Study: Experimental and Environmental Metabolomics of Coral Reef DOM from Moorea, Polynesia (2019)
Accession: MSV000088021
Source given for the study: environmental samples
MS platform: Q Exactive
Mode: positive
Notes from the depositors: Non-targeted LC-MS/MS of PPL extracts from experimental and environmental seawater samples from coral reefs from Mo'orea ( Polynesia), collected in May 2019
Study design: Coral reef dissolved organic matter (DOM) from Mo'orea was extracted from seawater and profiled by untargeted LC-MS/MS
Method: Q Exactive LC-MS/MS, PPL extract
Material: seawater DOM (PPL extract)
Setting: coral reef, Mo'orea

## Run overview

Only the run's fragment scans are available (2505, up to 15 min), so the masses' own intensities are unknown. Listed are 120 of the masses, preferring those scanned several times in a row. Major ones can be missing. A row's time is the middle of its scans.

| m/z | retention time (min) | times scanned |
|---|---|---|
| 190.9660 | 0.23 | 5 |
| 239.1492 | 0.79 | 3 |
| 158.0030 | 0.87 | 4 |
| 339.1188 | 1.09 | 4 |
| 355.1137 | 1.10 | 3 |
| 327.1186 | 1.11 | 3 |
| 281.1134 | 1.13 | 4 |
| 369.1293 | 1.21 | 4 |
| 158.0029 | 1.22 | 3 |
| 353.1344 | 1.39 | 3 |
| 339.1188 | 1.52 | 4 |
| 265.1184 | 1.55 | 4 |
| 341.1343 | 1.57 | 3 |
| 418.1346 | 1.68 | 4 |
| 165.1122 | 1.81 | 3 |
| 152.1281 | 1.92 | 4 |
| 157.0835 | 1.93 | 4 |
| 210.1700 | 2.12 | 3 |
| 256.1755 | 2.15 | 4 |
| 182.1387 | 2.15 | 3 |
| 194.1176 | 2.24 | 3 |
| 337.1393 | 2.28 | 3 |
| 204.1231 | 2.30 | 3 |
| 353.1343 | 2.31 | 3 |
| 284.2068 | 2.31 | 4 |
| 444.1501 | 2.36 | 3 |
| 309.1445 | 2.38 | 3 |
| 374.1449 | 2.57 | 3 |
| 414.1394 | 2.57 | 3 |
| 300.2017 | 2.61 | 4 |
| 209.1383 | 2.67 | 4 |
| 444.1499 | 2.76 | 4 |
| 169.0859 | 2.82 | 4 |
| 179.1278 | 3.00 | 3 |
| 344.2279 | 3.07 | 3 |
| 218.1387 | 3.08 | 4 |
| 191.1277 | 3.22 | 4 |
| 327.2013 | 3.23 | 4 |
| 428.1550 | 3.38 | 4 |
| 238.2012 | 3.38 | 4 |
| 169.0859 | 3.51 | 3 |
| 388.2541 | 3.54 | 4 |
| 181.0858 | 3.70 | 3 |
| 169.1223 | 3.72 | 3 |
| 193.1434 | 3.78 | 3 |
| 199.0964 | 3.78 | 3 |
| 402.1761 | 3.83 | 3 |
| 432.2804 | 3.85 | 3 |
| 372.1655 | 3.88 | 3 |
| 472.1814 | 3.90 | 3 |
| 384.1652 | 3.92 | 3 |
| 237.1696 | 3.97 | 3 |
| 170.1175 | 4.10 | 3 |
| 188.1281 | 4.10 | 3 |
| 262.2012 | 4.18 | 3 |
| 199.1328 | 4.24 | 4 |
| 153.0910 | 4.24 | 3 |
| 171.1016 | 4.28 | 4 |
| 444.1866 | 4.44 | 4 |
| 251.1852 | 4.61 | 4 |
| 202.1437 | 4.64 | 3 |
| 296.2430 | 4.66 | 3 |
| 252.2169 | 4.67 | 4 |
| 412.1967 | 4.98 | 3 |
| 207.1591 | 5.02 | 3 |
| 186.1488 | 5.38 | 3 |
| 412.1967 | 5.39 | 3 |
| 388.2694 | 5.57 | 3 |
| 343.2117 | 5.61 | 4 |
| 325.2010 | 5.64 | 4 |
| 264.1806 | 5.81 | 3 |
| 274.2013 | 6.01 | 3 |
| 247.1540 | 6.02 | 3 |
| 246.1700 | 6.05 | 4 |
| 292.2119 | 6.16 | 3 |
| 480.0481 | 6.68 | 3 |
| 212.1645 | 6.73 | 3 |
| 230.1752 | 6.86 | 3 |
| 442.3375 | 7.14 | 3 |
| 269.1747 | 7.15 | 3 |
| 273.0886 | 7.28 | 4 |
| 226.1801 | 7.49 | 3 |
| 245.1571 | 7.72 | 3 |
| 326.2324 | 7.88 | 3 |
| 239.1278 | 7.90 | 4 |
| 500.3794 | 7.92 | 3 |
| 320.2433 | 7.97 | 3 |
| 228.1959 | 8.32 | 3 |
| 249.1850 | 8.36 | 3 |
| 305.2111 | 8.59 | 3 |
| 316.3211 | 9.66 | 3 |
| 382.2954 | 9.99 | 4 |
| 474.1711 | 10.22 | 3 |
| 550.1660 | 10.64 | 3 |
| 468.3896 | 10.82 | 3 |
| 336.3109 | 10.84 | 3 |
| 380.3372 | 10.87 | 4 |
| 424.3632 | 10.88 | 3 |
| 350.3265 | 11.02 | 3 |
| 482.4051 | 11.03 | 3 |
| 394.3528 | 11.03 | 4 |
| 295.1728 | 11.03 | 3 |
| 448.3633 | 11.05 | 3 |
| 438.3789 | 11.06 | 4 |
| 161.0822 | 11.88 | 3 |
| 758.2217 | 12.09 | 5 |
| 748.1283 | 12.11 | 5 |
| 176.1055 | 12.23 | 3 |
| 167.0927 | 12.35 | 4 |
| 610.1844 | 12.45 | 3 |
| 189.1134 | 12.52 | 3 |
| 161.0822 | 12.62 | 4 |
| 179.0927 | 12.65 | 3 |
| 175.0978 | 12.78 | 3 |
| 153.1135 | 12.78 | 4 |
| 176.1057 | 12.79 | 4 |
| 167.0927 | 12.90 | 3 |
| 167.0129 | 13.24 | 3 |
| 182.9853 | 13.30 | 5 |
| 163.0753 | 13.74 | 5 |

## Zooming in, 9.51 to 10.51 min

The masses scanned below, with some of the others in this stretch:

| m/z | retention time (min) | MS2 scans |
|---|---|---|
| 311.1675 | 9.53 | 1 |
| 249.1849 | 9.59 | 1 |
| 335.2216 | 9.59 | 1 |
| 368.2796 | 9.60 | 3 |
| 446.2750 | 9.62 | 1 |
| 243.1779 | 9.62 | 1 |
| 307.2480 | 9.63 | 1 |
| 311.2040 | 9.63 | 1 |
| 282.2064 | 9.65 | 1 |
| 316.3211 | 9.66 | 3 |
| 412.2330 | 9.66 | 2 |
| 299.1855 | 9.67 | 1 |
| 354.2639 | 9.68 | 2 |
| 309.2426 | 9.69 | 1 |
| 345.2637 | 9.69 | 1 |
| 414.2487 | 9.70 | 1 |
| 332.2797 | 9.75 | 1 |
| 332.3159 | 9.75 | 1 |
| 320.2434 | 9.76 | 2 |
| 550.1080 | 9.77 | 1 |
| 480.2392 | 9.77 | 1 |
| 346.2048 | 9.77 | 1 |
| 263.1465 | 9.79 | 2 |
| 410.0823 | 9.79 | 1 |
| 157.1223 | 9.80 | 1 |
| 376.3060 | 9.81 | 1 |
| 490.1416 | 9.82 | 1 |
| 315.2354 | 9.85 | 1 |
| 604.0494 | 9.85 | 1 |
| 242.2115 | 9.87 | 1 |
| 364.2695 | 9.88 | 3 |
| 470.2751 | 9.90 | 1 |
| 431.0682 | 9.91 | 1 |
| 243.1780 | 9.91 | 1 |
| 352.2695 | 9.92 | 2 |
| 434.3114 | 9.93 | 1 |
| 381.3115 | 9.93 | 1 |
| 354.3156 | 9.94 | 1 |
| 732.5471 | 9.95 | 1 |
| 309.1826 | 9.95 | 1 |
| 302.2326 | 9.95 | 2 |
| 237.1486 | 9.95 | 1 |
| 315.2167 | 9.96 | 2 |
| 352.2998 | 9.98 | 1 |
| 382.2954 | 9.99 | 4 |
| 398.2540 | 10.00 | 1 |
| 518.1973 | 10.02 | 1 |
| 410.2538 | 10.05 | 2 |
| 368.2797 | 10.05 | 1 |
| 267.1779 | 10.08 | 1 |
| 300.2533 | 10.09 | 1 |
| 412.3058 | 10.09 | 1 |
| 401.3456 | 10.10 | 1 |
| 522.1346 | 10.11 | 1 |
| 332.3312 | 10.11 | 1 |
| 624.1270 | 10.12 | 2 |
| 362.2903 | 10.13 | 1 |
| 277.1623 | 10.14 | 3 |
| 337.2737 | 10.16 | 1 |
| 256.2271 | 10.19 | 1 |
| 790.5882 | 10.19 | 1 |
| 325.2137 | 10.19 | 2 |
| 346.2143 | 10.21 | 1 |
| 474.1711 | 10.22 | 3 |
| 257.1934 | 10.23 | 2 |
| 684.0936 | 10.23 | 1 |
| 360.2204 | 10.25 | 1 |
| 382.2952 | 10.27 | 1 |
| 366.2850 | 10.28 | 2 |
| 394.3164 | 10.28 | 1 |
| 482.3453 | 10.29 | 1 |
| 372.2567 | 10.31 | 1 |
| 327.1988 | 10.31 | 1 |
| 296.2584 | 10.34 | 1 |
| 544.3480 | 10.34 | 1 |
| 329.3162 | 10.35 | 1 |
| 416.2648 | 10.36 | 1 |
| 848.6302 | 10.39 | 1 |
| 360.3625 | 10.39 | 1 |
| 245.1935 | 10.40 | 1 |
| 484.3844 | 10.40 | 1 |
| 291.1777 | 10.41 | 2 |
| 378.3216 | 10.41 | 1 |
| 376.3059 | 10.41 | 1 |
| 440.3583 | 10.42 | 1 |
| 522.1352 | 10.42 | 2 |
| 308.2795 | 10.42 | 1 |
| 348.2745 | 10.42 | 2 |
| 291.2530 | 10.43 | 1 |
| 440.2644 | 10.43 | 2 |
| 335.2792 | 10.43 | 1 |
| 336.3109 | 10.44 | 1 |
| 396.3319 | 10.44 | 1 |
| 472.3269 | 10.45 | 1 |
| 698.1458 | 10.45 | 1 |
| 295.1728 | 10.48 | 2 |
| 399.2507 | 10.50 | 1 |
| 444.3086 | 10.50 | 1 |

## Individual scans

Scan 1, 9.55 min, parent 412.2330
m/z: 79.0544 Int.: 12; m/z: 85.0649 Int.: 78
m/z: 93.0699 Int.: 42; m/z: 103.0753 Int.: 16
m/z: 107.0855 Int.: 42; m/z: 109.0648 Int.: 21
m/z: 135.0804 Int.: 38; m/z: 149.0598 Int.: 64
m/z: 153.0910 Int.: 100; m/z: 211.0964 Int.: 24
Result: Likely formula C21H30O7 ([M+NH4]+, ion C21H34NO7+). (p = 0.93).
Ranked candidates for C21H33NO7 [M+H]+:
  COC1COC(=O)CC=CC(C)C(OC)COC(=O)C(C)NC(=O)CC=CC1C, p=0.14
  none of these, p=0.86
Fragment ions:
  79.0544 C6H7+
  85.0649 C5H9O+
  93.0699 C7H9+
  103.0753 C5H11O2+
  107.0855 C8H11+
  109.0648 C7H9O+
  135.0804 C9H11O+
  149.0598 C9H9O2+
  153.0910 C9H13O2+
  211.0964 C11H15O4+

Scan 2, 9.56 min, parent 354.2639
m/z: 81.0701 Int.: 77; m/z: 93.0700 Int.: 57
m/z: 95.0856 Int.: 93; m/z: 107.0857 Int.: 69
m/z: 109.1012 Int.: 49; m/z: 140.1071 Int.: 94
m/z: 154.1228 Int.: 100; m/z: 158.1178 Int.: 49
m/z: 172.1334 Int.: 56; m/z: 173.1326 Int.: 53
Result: Ion formula C20H36NO4+; adduct and structure open. (p = 1.00).
Fragment ions:
  81.0701 C6H9+
  93.0700 C7H9+
  95.0856 C7H11+
  107.0857 C8H11+
  109.1012 C8H13+
  154.1228 C9H16NO+
  158.1178 C8H16NO2+
  172.1334 C9H18NO2+
  173.1326 C13H17+

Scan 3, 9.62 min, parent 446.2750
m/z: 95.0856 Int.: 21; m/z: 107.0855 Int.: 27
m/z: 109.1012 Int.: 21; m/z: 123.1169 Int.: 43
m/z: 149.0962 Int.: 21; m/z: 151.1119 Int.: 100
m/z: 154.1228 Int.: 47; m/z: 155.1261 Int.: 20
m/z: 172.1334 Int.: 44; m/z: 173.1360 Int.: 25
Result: Ion formula C22H40NO8+; adduct and structure open. (p = 0.99).
Fragment ions:
  95.0856 C7H11+
  107.0855 C8H11+
  109.1012 C8H13+
  123.1169 C9H15+
  149.0962 C10H13O+
  151.1119 C10H15O+
  154.1228 C9H16NO+
  172.1334 C9H18NO2+

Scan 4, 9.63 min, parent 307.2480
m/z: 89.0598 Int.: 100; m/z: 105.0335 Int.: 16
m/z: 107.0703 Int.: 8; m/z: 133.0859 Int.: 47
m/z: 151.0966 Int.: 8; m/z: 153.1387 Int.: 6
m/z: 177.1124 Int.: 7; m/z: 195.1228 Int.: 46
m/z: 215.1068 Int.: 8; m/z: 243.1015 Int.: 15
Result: Likely formula C16H34O5 ([M+H]+, ion C16H35O5+). (p = 0.99).
Ranked candidates for C16H34O5 [M+H]+:
  CCCCCCCCOCCOCCOCCOCCO, p=0.28
  none of these, p=0.72
Fragment ions:
  89.0598 C4H9O2+
  107.0703 C4H11O3+
  133.0859 C6H13O3+
  151.0966 C6H15O4+
  177.1124 C8H17O4+
  195.1228 C8H19O5+

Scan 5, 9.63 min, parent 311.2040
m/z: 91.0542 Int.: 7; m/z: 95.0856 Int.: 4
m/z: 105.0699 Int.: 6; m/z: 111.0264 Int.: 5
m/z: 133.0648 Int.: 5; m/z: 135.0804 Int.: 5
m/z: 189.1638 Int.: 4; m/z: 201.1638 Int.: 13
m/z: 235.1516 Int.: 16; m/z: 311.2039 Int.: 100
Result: Formula only (level 4): ion C18H31O2S+; adduct uncertain.
Fragment ions:
  91.0542 C7H7+
  95.0856 C7H11+
  105.0699 C8H9+
  111.0264 C6H7S+
  133.0648 C9H9O+
  135.0804 C9H11O+
  189.1638 C14H21+
  201.1638 C15H21+
  235.1516 C15H23S+ (C3H8O2 lost)
  311.2039 precursor

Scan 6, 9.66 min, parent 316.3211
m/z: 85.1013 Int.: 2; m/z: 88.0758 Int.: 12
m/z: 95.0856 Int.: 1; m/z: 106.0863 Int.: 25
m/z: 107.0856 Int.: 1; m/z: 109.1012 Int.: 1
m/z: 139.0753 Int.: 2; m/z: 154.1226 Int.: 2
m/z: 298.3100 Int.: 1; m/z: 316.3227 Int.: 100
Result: Ion formula C19H42NO2+; adduct and structure open. (p = 1.00).
Fragment ions:
  85.1013 C6H13+
  95.0856 C7H11+
  107.0856 C8H11+
  109.1012 C8H13+
  298.3100 C19H40NO+ (H2O lost)
  316.3227 precursor

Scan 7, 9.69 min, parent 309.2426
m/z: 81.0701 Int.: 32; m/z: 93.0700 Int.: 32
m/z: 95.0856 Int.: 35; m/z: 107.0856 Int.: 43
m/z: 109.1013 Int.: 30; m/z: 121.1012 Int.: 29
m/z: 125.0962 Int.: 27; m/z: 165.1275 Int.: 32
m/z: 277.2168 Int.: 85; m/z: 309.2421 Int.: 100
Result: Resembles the [M+H]+ spectrum of FA 18:3;O (m/z 295.2268); the precursor differs by +CH2. 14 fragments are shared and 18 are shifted. Formula C19H32O3, [M+H]+. The scaffold is a hypothesis.
Fragment ions:
  81.0701 C6H9+
  93.0700 C7H9+
  95.0856 C7H11+
  107.0856 C8H11+
  109.1013 C8H13+
  121.1012 C9H13+
  125.0962 C8H13O+
  165.1275 C11H17O+
  277.2168 C18H29O2+ (CH4O lost)
  309.2421 precursor

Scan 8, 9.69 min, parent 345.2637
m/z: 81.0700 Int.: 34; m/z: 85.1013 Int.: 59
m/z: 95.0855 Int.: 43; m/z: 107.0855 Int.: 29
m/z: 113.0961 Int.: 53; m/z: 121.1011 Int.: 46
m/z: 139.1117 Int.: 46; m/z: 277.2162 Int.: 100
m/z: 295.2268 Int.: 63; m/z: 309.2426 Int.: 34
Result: A weak lead: FA 18:1;O3 methyl ester, C19H36O5, [M+H]+. (p = 0.54).
Fragment ions:
  81.0700 C6H9+
  85.1013 C6H13+
  95.0855 C7H11+
  107.0855 C8H11+
  113.0961 C7H13O+
  121.1011 C9H13+
  139.1117 C9H15O+
  277.2162 C18H29O2+
  295.2268 C18H31O3+
  309.2426 C19H33O3+ (2 H2O lost)

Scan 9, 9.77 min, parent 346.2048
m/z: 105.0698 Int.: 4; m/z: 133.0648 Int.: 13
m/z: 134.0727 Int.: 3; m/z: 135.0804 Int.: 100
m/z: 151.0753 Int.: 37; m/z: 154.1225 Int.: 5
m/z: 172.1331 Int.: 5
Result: Formula C17H31NO4S ([M+H]+), rings plus double bonds: 3. No structure assigned.
Fragment ions:
  133.0648 C9H9O+
  135.0804 C9H11O+
  151.0753 C9H11O2+
  154.1225 C9H16NO+
  172.1331 C9H18NO2+

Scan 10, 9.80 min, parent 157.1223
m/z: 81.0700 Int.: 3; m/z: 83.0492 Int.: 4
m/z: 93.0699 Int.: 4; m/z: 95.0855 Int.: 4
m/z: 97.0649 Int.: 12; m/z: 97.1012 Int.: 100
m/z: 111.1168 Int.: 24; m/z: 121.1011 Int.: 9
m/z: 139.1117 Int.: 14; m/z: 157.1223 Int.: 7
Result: Likely formula C9H16O2 ([M+H]+, ion C9H17O2+). (p = 0.98). Likely class: Lactones.
Ranked candidates for C9H16O2 [M+H]+:
  3-Methyl-4-octanolide, CCCCC1OC(=O)CC1C, p=0.15
  4,4-dimethyl-5-propan-2-yloxolan-2-one, CC(C)C1OC(=O)CC1(C)C, p=0.06
  4-butyl-4-methyloxolan-2-one, CCCCC1(C)COC(=O)C1, p=0.05
  none of these, p=0.74
Fragment ions:
  83.0492 C5H7O+ (C4H10O lost)
  93.0699 C7H9+
  95.0855 C7H11+ (C2H6O2 lost)
  97.0649 C6H9O+ (C3H8O lost)
  97.1012 C7H13+ (C2H4O2 lost)
  111.1168 C8H15+ (CH2O2 lost)
  121.1011 C9H13+ (2 H2O lost)
  139.1117 C9H15O+ (H2O lost)
  157.1223 precursor

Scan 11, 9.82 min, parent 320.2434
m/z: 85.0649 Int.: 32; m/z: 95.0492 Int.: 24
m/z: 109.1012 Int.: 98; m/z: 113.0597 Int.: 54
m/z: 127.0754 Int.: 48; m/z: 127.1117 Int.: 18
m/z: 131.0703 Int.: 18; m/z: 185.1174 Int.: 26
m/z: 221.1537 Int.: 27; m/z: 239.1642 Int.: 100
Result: Likely formula C16H30O5 ([M+NH4]+, ion C16H34NO5+). (p = 0.91).
Fragment ions:
  85.0649 C5H9O+
  95.0492 C6H7O+
  109.1012 C8H13+
  113.0597 C6H9O2+
  127.0754 C7H11O2+
  127.1117 C8H15O+
  131.0703 C6H11O3+
  221.1537 C14H21O2+
  239.1642 C14H23O3+

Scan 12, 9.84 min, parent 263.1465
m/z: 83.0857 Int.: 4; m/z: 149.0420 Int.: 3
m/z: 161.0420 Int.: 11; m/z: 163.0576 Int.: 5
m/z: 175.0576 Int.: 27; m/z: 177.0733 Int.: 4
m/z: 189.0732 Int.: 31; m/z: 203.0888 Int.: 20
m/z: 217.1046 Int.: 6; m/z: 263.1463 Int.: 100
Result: Ion formula C16H23OS+; adduct and structure open. (p = 0.91).
Fragment ions:
  83.0857 C6H11+
  149.0420 C9H9S+
  161.0420 C10H9S+
  163.0576 C10H11S+
  175.0576 C11H11S+ (C5H12O lost)
  177.0733 C11H13S+ (C5H10O lost)
  189.0732 C12H13S+ (C4H10O lost)
  203.0888 C13H15S+ (C3H8O lost)
  217.1046 C14H17S+ (C2H6O lost)
  263.1463 precursor

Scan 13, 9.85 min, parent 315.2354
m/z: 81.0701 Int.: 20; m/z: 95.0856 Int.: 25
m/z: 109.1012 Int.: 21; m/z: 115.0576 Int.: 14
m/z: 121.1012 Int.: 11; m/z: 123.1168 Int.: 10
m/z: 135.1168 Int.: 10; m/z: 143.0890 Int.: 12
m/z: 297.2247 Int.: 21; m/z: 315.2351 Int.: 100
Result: Level 4: C18H35O2S+.
Fragment ions:
  81.0701 C6H9+
  95.0856 C7H11+
  109.1012 C8H13+
  115.0576 C6H11S+
  121.1012 C9H13+
  123.1168 C9H15+
  135.1168 C10H15+
  143.0890 C8H15S+
  297.2247 C18H33OS+ (H2O lost)
  315.2351 precursor

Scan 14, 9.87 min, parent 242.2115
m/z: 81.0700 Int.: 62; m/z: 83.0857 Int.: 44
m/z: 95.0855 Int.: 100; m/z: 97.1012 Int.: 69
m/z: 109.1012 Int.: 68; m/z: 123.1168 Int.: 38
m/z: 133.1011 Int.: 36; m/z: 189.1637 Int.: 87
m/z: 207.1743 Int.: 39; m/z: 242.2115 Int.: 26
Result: Ion formula C14H28NO2+; adduct and structure open. (p = 1.00).
Fragment ions:
  81.0700 C6H9+
  83.0857 C6H11+
  95.0855 C7H11+
  97.1012 C7H13+
  109.1012 C8H13+
  123.1168 C9H15+
  133.1011 C10H13+
  189.1637 C14H21+ (2 H2O + NH3 lost)
  207.1743 C14H23O+ (H2O + NH3 lost)
  242.2115 precursor

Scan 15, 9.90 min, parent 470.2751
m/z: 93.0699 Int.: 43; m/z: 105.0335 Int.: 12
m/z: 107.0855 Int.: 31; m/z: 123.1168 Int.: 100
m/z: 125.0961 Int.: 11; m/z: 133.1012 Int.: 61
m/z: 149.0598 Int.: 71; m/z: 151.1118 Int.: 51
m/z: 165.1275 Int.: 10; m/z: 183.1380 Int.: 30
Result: Likely formula C24H36O8 ([M+NH4]+, ion C24H40NO8+). (p = 0.97).
Fragment ions:
  93.0699 C7H9+
  105.0335 C7H5O+
  107.0855 C8H11+
  123.1168 C9H15+
  125.0961 C8H13O+
  133.1012 C10H13+
  149.0598 C9H9O2+
  151.1118 C10H15O+
  165.1275 C11H17O+
  183.1380 C11H19O2+

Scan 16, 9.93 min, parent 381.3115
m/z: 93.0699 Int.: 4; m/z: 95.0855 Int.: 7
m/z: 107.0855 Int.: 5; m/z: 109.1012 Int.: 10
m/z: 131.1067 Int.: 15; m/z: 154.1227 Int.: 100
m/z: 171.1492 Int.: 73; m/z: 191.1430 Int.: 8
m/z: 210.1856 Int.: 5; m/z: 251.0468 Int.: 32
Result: Best ion formula, uncertain: C22H41N2O3+. (p = 0.78).
Fragment ions:
  93.0699 C7H9+
  95.0855 C7H11+
  107.0855 C8H11+
  109.1012 C8H13+
  131.1067 C7H15O2+
  154.1227 C9H16NO+
  171.1492 C9H19N2O+
  191.1430 C13H19O+
  210.1856 C13H24NO+

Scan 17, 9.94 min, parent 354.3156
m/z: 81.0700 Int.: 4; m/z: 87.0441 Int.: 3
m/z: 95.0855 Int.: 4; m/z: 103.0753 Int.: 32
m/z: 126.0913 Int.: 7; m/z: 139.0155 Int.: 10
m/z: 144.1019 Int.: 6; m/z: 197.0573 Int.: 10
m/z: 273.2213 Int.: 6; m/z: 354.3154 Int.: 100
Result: Fragments with one fitting formula: 144.1019 C7H14NO2+, 126.0913 C7H12NO+, 103.0753 C5H11O2+, 95.0855 C7H11+, 87.0441 C4H7O2+, 81.0700 C6H9+.

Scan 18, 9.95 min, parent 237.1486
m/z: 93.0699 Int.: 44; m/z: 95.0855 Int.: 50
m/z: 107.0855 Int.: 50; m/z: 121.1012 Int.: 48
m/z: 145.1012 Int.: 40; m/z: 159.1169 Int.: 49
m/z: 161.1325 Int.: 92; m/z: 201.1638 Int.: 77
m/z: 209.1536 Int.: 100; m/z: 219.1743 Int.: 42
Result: Ion formula C14H21O3+; adduct and structure open. (p = 1.00).
Fragment ions:
  93.0699 C7H9+
  95.0855 C7H11+
  107.0855 C8H11+
  121.1012 C9H13+
  145.1012 C11H13+ (C3H8O3 lost)
  159.1169 C12H15+ (C2H6O3 lost)
  161.1325 C12H17+ (C2H4O3 lost)
  209.1536 C13H21O2+ (CO lost)

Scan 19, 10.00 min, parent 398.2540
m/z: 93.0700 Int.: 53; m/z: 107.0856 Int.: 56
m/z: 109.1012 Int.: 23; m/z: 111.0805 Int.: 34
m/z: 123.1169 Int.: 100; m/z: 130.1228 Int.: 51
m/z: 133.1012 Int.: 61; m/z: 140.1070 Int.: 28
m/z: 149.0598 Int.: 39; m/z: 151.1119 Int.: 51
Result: Ion formula C21H36NO6+; adduct and structure open. (p = 0.96).
Fragment ions:
  93.0700 C7H9+
  107.0856 C8H11+
  109.1012 C8H13+
  111.0805 C7H11O+
  123.1169 C9H15+
  133.1012 C10H13+
  149.0598 C9H9O2+
  151.1119 C10H15O+

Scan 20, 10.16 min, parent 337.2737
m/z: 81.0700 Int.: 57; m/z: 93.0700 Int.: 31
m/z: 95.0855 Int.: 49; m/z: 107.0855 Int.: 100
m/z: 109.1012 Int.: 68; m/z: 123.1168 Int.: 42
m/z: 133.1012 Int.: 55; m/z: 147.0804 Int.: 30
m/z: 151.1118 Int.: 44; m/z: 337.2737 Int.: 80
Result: Likely formula C21H36O3 ([M+H]+, ion C21H37O3+). (p = 0.84).
Ranked candidates for C21H36O3 [M+H]+:
  Pregnanetriol, CC(O)C1(O)CCC2C3CCC4CC(O)CCC4(C)C3CCC21C, p=0.45
  methyl 10-methoxynonadeca-11,13,16-trienoate, CCC=CCC=CC=CC(CCCCCCCCC(=O)OC)OC, p=0.03
  none of these, p=0.52
Fragment ions:
  81.0700 C6H9+
  93.0700 C7H9+
  95.0855 C7H11+
  107.0855 C8H11+
  109.1012 C8H13+
  123.1168 C9H15+
  133.1012 C10H13+
  147.0804 C10H11O+
  151.1118 C10H15O+
  337.2737 precursor

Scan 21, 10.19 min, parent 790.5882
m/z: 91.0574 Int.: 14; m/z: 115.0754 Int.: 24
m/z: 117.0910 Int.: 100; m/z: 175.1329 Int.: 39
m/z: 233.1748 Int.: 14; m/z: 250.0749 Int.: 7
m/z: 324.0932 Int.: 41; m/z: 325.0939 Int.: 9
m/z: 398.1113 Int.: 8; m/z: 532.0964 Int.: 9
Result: Ion formula C39H84NO14+; adduct and structure open. (p = 0.95).
Fragment ions:
  115.0754 C6H11O2+
  117.0910 C6H13O2+
  175.1329 C9H19O3+
  233.1748 C12H25O4+
  324.0932 C11H18NO10+

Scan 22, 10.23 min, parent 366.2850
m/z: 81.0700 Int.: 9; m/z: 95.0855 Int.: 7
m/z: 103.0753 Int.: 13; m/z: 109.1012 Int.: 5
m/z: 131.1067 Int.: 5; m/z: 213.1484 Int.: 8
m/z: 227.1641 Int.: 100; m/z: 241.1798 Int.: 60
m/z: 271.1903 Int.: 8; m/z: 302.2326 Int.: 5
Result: Best ion formula, uncertain: C18H40NO6+. This scan alone may not settle the call. Some main peaks are unassigned, so the spectrum may be mixed.

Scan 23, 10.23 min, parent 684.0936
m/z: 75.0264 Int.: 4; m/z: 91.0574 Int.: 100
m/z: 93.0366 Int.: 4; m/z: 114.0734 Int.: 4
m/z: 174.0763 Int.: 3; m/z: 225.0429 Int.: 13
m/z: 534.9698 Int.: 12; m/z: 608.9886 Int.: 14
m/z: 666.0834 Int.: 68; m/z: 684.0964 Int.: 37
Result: C28H20F2N7O10S+ fits the precursor's mass; [M+H]+ of C28H19F2N7O10S. Structure not assigned.
Fragment ions:
  93.0366 C3H9OS+
  666.0834 C28H18F2N7O9S+ (H2O lost)
  684.0964 precursor

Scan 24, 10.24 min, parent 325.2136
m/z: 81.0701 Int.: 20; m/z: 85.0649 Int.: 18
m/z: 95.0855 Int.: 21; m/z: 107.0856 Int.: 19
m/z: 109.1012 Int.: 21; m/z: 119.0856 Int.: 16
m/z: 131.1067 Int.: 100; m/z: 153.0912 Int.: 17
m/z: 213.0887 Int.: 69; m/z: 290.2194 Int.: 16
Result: Fragments with one fitting formula: 153.0912 C9H13O2+, 131.1067 C7H15O2+, 119.0856 C9H11+, 109.1012 C8H13+, 107.0856 C8H11+, 95.0855 C7H11+, 85.0649 C5H9O+, 81.0701 C6H9+. Tentative formulas, best first: C15H34O5P+ 0.11.

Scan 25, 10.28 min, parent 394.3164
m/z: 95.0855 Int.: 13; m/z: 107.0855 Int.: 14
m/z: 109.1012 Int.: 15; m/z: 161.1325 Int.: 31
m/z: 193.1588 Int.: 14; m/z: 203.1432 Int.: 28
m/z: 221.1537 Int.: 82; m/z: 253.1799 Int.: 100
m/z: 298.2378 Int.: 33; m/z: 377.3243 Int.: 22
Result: Best ion formula, uncertain: C20H44NO6+. Another ion of the same compound would help confirm this. (p = 0.68).
Fragment ions:
  95.0855 C7H11+
  107.0855 C8H11+
  109.1012 C8H13+
  161.1325 C12H17+
  193.1588 C13H21O+
  203.1432 C14H19O+
  298.2378 C17H32NO3+

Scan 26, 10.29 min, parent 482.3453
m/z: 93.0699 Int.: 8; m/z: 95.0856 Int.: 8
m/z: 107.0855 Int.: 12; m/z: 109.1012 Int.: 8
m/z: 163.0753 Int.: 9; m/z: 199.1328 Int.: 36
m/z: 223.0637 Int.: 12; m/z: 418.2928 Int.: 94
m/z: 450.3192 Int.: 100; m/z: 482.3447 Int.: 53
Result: Best ion formula, uncertain: C25H49NNaO6+. Another ion of the same compound would help confirm this. (p = 0.77).
Fragment ions:
  93.0699 C7H9+
  95.0856 C7H11+
  107.0855 C8H11+
  109.1012 C8H13+
  163.0753 C10H11O2+
  199.1328 C11H19O3+
  450.3192 C24H45NNaO5+ (CH4O lost)
  482.3447 precursor

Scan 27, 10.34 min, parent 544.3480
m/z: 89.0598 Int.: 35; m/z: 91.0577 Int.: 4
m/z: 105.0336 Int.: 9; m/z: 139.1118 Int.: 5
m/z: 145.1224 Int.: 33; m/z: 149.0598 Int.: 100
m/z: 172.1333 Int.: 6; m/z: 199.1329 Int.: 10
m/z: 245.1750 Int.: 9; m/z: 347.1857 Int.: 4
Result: Likely formula C28H46O9 ([M+NH4]+, ion C28H50NO9+). (p = 0.95).
Fragment ions:
  89.0598 C4H9O2+
  105.0336 C7H5O+
  139.1118 C9H15O+
  145.1224 C8H17O2+
  149.0598 C9H9O2+
  172.1333 C9H18NO2+
  199.1329 C11H19O3+
  245.1750 C13H25O4+

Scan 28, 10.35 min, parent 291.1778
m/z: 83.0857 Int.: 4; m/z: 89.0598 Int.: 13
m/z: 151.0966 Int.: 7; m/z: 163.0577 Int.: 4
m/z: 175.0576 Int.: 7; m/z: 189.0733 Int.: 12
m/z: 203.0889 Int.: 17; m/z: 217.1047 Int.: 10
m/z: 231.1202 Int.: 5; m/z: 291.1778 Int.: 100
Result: Best ion formula, uncertain: C18H27OS+. (p = 0.90).
Fragment ions:
  83.0857 C6H11+
  163.0577 C10H11S+
  175.0576 C11H11S+
  189.0733 C12H13S+
  203.0889 C13H15S+ (C5H12O lost)
  217.1047 C14H17S+ (C4H10O lost)
  231.1202 C15H19S+ (C3H8O lost)
  291.1778 precursor

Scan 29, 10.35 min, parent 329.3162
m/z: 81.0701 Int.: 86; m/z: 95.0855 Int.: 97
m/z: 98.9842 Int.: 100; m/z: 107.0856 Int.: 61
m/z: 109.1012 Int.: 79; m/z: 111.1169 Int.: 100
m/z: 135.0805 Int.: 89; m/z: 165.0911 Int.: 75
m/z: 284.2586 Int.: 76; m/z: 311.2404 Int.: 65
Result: Best ion formula, uncertain: C19H41N2O2+. The call may need more than this one scan. (p = 0.72).
Fragment ions:
  81.0701 C6H9+
  95.0855 C7H11+
  107.0856 C8H11+
  109.1012 C8H13+
  111.1169 C8H15+
  135.0805 C9H11O+
  284.2586 C17H34NO2+ (C2H7N lost)

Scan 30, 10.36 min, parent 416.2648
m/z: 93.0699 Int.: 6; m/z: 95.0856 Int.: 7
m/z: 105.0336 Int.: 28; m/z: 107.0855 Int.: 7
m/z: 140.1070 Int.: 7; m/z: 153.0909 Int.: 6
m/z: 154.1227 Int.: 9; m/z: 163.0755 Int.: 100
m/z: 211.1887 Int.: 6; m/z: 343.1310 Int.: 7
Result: Best ion formula, uncertain: C21H38NO7+. Another ion of the same compound would help confirm this. (p = 0.70).
Fragment ions:
  93.0699 C7H9+
  95.0856 C7H11+
  105.0336 C7H5O+
  107.0855 C8H11+
  140.1070 C8H14NO+
  153.0909 C9H13O2+
  154.1227 C9H16NO+
  163.0755 C10H11O2+

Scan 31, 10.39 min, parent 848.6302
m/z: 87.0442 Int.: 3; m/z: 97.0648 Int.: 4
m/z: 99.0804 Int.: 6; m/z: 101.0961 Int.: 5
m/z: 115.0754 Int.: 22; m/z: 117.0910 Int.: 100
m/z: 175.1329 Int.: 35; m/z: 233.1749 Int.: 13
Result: Likely CC(O)COC(C)COC(C)COC(C)COC(C)COC(C)COC(C)COC(C)COC(C)COC(C)COC(C)COC(C)COC(C)COC(C)CO (C42H86O15, [M+NH4]+). (p = 0.78).
Ranked candidates for C42H86O15 [M+NH4]+:
  CC(O)COC(C)COC(C)COC(C)COC(C)COC(C)COC(C)COC(C)COC(C)COC(C)COC(C)COC(C)COC(C)COC(C)CO, p=0.78
  none of these, p=0.22
Fragment ions:
  97.0648 C6H9O+
  99.0804 C6H11O+
  101.0961 C6H13O+
  115.0754 C6H11O2+
  117.0910 C6H13O2+
  175.1329 C9H19O3+
  233.1749 C12H25O4+

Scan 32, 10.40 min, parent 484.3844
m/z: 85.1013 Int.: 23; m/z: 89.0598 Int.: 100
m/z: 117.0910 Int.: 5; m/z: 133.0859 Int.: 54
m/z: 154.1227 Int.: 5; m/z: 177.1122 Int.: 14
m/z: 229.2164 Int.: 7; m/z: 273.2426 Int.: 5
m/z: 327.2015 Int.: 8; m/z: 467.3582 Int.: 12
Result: [M+NH4]+ of C24H50O8; a weak lead is CCCCCCCCCCOCCOCCOCCOCCOCCOCCOCCO or something close to it. (p = 0.65).
Fragment ions:
  85.1013 C6H13+
  89.0598 C4H9O2+
  117.0910 C6H13O2+
  133.0859 C6H13O3+
  154.1227 C9H16NO+
  177.1122 C8H17O4+
  229.2164 C14H29O2+
  327.2015 C14H31O8+
  467.3582 C24H51O8+ (NH3 lost)

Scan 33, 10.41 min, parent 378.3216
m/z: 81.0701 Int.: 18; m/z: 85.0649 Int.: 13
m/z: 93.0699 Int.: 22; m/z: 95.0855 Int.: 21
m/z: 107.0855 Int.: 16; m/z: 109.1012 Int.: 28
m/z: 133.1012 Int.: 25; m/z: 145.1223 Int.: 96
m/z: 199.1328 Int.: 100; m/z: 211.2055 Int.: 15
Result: Tentative formulas, best first: C20H44NO5+ 0.69. Assuming C20H44NO5+: fragments: 199.1328 C11H19O3+, 145.1223 C8H17O2+, 133.1012 C10H13+, 109.1012 C8H13+, 107.0855 C8H11+, 95.0855 C7H11+, 93.0699 C7H9+, 85.0649 C5H9O+, 81.0701 C6H9+.

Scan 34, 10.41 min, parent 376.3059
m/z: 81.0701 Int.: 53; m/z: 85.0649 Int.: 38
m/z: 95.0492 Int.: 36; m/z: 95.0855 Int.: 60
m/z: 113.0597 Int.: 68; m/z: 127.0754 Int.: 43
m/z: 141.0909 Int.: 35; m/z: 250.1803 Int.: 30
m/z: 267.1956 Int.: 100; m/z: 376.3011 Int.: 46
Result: Best ion formula, uncertain: C20H42NO5+. (p = 0.80).
Fragment ions:
  81.0701 C6H9+
  85.0649 C5H9O+
  95.0492 C6H7O+
  95.0855 C7H11+
  113.0597 C6H9O2+
  127.0754 C7H11O2+
  141.0909 C8H13O2+

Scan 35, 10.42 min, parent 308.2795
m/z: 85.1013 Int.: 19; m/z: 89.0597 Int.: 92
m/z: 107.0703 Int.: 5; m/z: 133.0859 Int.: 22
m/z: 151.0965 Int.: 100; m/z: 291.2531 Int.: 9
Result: [M+NH4]+ of C16H34O4; a weak lead is 2-[2-(2-decoxyethoxy)ethoxy]ethanol, CCCCCCCCCCOCCOCCOCCO or something close to it. (p = 0.56). Likely class: Organooxygen compounds.
Fragment ions:
  85.1013 C6H13+
  107.0703 C4H11O3+
  151.0965 C6H15O4+
  291.2531 C16H35O4+ (NH3 lost)

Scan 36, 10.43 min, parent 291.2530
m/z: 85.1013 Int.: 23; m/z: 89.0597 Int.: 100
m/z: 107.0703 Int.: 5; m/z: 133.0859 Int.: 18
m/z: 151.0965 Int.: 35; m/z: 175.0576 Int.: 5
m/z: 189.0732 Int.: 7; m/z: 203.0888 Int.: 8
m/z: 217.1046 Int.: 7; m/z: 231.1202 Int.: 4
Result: Elutes with scan 35, and the two masses fit one molecule, C16H34O4, as [M+NH4]+ there and [M+H]+ here. [M+H]+ of C16H34O4; a weak lead is 2-[2-(2-decoxyethoxy)ethoxy]ethanol, CCCCCCCCCCOCCOCCOCCO or something close to it. (p = 0.55).
Fragment ions:
  85.1013 C6H13+
  107.0703 C4H11O3+
  151.0965 C6H15O4+

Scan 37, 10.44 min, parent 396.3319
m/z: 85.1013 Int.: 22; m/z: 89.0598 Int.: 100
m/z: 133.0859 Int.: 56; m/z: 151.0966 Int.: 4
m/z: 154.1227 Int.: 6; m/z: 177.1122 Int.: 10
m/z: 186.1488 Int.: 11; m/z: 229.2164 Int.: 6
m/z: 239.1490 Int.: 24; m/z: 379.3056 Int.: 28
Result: [M+NH4]+ of C20H42O6; a weak lead is 2-[2-[2-[2-(2-decoxyethoxy)ethoxy]ethoxy]ethoxy]ethanol, CCCCCCCCCCOCCOCCOCCOCCOCCO or something close to it. (p = 0.51). Likely class: Organooxygen compounds.
Fragment ions:
  85.1013 C6H13+
  89.0598 C4H9O2+
  133.0859 C6H13O3+
  151.0966 C6H15O4+
  154.1227 C9H16NO+
  177.1122 C8H17O4+
  186.1488 C10H20NO2+
  239.1490 C10H23O6+
  379.3056 C20H43O6+ (NH3 lost)

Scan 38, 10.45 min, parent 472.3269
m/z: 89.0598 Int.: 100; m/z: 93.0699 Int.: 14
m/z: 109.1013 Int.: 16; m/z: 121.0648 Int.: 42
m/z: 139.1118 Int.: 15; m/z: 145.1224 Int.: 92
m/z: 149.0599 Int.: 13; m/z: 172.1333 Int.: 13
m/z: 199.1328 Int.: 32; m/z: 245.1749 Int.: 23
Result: Likely formula C25H42O7 ([M+NH4]+, ion C25H46NO7+). (p = 0.72).
Fragment ions:
  93.0699 C7H9+
  109.1013 C8H13+
  121.0648 C8H9O+
  139.1118 C9H15O+
  145.1224 C8H17O2+
  149.0599 C9H9O2+
  172.1333 C9H18NO2+
  199.1328 C11H19O3+
  245.1749 C13H25O4+

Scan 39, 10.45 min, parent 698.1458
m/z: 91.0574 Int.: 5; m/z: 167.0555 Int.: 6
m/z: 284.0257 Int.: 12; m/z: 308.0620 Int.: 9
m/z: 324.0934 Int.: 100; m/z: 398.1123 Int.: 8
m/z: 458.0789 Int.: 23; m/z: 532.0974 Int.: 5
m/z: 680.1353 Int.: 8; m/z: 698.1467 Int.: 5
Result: Formula only (level 4): C26H30F3N3O14S, [M+H]+.
Fragment ions:
  91.0574 C4H11S+
  167.0555 C5H11O6+
  680.1353 C26H29F3N3O13S+ (H2O lost)
  698.1467 precursor

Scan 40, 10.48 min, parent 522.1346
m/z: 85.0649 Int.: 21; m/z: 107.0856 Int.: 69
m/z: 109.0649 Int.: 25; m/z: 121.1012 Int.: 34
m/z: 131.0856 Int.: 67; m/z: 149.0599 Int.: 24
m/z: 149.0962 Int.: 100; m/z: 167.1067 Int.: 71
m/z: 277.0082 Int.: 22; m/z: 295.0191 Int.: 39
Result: Fragments with one fitting formula: 167.1067 C10H15O2+, 149.0962 C10H13O+, 131.0856 C10H11+, 121.1012 C9H13+, 109.0649 C7H9O+, 107.0856 C8H11+, 85.0649 C5H9O+.

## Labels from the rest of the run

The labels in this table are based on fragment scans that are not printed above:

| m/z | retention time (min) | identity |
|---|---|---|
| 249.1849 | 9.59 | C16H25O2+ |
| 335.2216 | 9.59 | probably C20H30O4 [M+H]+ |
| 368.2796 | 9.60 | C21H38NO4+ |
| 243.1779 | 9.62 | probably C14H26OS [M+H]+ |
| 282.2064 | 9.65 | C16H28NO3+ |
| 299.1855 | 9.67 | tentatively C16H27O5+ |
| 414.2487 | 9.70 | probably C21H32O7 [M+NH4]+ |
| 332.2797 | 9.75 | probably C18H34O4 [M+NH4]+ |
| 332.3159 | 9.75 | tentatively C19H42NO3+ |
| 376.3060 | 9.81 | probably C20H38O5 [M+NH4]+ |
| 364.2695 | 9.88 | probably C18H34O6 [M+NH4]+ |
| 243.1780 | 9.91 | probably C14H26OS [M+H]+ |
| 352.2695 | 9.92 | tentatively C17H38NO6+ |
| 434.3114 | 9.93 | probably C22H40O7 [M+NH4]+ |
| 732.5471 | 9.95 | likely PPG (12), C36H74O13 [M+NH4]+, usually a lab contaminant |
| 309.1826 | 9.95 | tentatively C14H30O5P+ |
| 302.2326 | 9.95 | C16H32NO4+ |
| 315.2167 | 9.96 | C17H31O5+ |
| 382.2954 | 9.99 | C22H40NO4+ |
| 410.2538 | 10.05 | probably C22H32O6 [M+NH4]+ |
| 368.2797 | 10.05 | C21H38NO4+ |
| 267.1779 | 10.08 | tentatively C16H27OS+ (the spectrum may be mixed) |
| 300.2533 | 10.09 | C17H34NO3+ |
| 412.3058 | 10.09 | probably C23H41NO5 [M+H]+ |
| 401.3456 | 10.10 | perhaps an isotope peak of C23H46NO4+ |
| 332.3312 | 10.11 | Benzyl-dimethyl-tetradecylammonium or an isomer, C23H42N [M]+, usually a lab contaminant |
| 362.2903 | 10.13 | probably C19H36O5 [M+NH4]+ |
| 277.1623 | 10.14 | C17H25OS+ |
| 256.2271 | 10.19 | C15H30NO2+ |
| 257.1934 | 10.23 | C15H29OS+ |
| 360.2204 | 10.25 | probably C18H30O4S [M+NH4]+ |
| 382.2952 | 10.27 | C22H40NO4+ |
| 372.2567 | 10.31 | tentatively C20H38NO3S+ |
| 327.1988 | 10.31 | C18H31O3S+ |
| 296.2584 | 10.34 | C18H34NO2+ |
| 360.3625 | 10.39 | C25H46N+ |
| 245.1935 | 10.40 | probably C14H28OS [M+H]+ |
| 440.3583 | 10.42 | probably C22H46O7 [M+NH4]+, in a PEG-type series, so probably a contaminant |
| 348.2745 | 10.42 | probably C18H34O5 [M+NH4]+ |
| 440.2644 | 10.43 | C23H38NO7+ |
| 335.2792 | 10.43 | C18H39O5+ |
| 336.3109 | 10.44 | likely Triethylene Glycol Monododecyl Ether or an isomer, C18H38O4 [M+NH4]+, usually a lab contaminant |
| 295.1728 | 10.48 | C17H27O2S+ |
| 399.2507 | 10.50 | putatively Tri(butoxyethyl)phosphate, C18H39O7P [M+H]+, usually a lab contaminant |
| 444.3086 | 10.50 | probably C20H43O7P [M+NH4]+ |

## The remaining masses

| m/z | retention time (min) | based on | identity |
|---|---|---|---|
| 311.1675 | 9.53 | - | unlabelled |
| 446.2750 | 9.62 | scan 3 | C22H40NO8+ |
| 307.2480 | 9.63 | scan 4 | probably C16H34O5 [M+H]+ |
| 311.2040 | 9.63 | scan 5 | C18H31O2S+ |
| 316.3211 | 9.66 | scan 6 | C19H42NO2+ |
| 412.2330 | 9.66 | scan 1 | probably C21H30O7 [M+NH4]+ |
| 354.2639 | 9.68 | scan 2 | C20H36NO4+ |
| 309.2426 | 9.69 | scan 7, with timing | probably [M+H-2H2O]+ of the molecule that gives 345.2637 (tentatively FA 18:1;O3 methyl ester) |
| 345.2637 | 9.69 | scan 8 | tentatively FA 18:1;O3 methyl ester, C19H36O5 [M+H]+ |
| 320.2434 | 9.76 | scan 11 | probably C16H30O5 [M+NH4]+ |
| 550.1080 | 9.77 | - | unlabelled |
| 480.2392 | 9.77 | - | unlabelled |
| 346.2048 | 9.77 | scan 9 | probably C17H31NO4S [M+H]+ |
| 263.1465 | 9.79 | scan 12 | C16H23OS+ |
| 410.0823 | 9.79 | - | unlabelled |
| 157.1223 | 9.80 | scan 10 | probably C9H16O2 [M+H]+ |
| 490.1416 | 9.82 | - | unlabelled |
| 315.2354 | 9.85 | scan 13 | C18H35O2S+ |
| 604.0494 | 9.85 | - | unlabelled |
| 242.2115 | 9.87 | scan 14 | C14H28NO2+ |
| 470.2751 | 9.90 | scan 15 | probably C24H36O8 [M+NH4]+ |
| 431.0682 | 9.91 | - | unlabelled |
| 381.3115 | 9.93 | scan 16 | tentatively C22H41N2O3+ |
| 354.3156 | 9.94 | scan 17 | unlabelled |
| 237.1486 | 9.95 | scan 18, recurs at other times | C14H21O3+ (perhaps background, or a peak's tail) |
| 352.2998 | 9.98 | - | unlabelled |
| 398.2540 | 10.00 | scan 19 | C21H36NO6+ |
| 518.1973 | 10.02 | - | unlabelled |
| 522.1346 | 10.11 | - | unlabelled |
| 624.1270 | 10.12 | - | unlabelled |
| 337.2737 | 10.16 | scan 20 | probably C21H36O3 [M+H]+ |
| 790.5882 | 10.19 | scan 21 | C39H84NO14+ |
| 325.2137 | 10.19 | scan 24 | unlabelled |
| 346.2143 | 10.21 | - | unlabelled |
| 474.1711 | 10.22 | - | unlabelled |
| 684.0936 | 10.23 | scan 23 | probably C28H19F2N7O10S [M+H]+ |
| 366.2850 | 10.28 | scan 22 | tentatively C18H40NO6+ (the spectrum may be mixed) |
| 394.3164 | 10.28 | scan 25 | tentatively C20H44NO6+ |
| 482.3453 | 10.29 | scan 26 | tentatively C25H49NNaO6+ |
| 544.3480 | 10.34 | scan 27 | probably C28H46O9 [M+NH4]+ |
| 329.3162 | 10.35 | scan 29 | tentatively C19H41N2O2+ |
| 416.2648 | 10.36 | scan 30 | tentatively C21H38NO7+ |
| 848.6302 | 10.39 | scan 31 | likely CC(O)COC(C)COC(C)COC(C)COC(C)COC(C)COC(C)COC(C)COC(C)COC(C)COC(C)COC(C)COC(C)COC(C)CO, C42H86O15 [M+NH4]+, usually a lab contaminant |
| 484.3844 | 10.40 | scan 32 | tentatively CCCCCCCCCCOCCOCCOCCOCCOCCOCCOCCO or an isomer, C24H50O8 [M+NH4]+, usually a lab contaminant |
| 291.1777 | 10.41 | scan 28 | tentatively C18H27OS+ |
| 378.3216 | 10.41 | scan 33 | unlabelled |
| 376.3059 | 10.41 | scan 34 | tentatively C20H42NO5+ |
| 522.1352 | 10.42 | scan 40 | unlabelled |
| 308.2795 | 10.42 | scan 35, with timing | probably [M+NH4]+ of the molecule that gives 291.2530 (tentatively 2-[2-(2-decoxyethoxy)ethoxy]ethanol or an isomer), usually a lab contaminant |
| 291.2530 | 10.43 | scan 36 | tentatively 2-[2-(2-decoxyethoxy)ethoxy]ethanol or an isomer, C16H34O4 [M+H]+, usually a lab contaminant |
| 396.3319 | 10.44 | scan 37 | tentatively 2-[2-[2-[2-(2-decoxyethoxy)ethoxy]ethoxy]ethoxy]ethanol or an isomer, C20H42O6 [M+NH4]+, usually a lab contaminant |
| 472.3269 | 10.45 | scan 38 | probably C25H42O7 [M+NH4]+ |
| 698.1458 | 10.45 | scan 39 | probably C26H30F3N3O14S [M+H]+ |

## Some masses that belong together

- At 9.69 min, 2 masses probably come from one molecule, tentatively FA 18:1;O3 methyl ester (C19H36O5): 345.2637 [M+H]+ and 309.2426 [M+H-2H2O]+.
- At 10.43 min, 2 masses probably come from one molecule, tentatively 2-[2-(2-decoxyethoxy)ethoxy]ethanol or an isomer (C16H34O4), usually a lab contaminant: 291.2530 [M+H]+ and 308.2795 [M+NH4]+.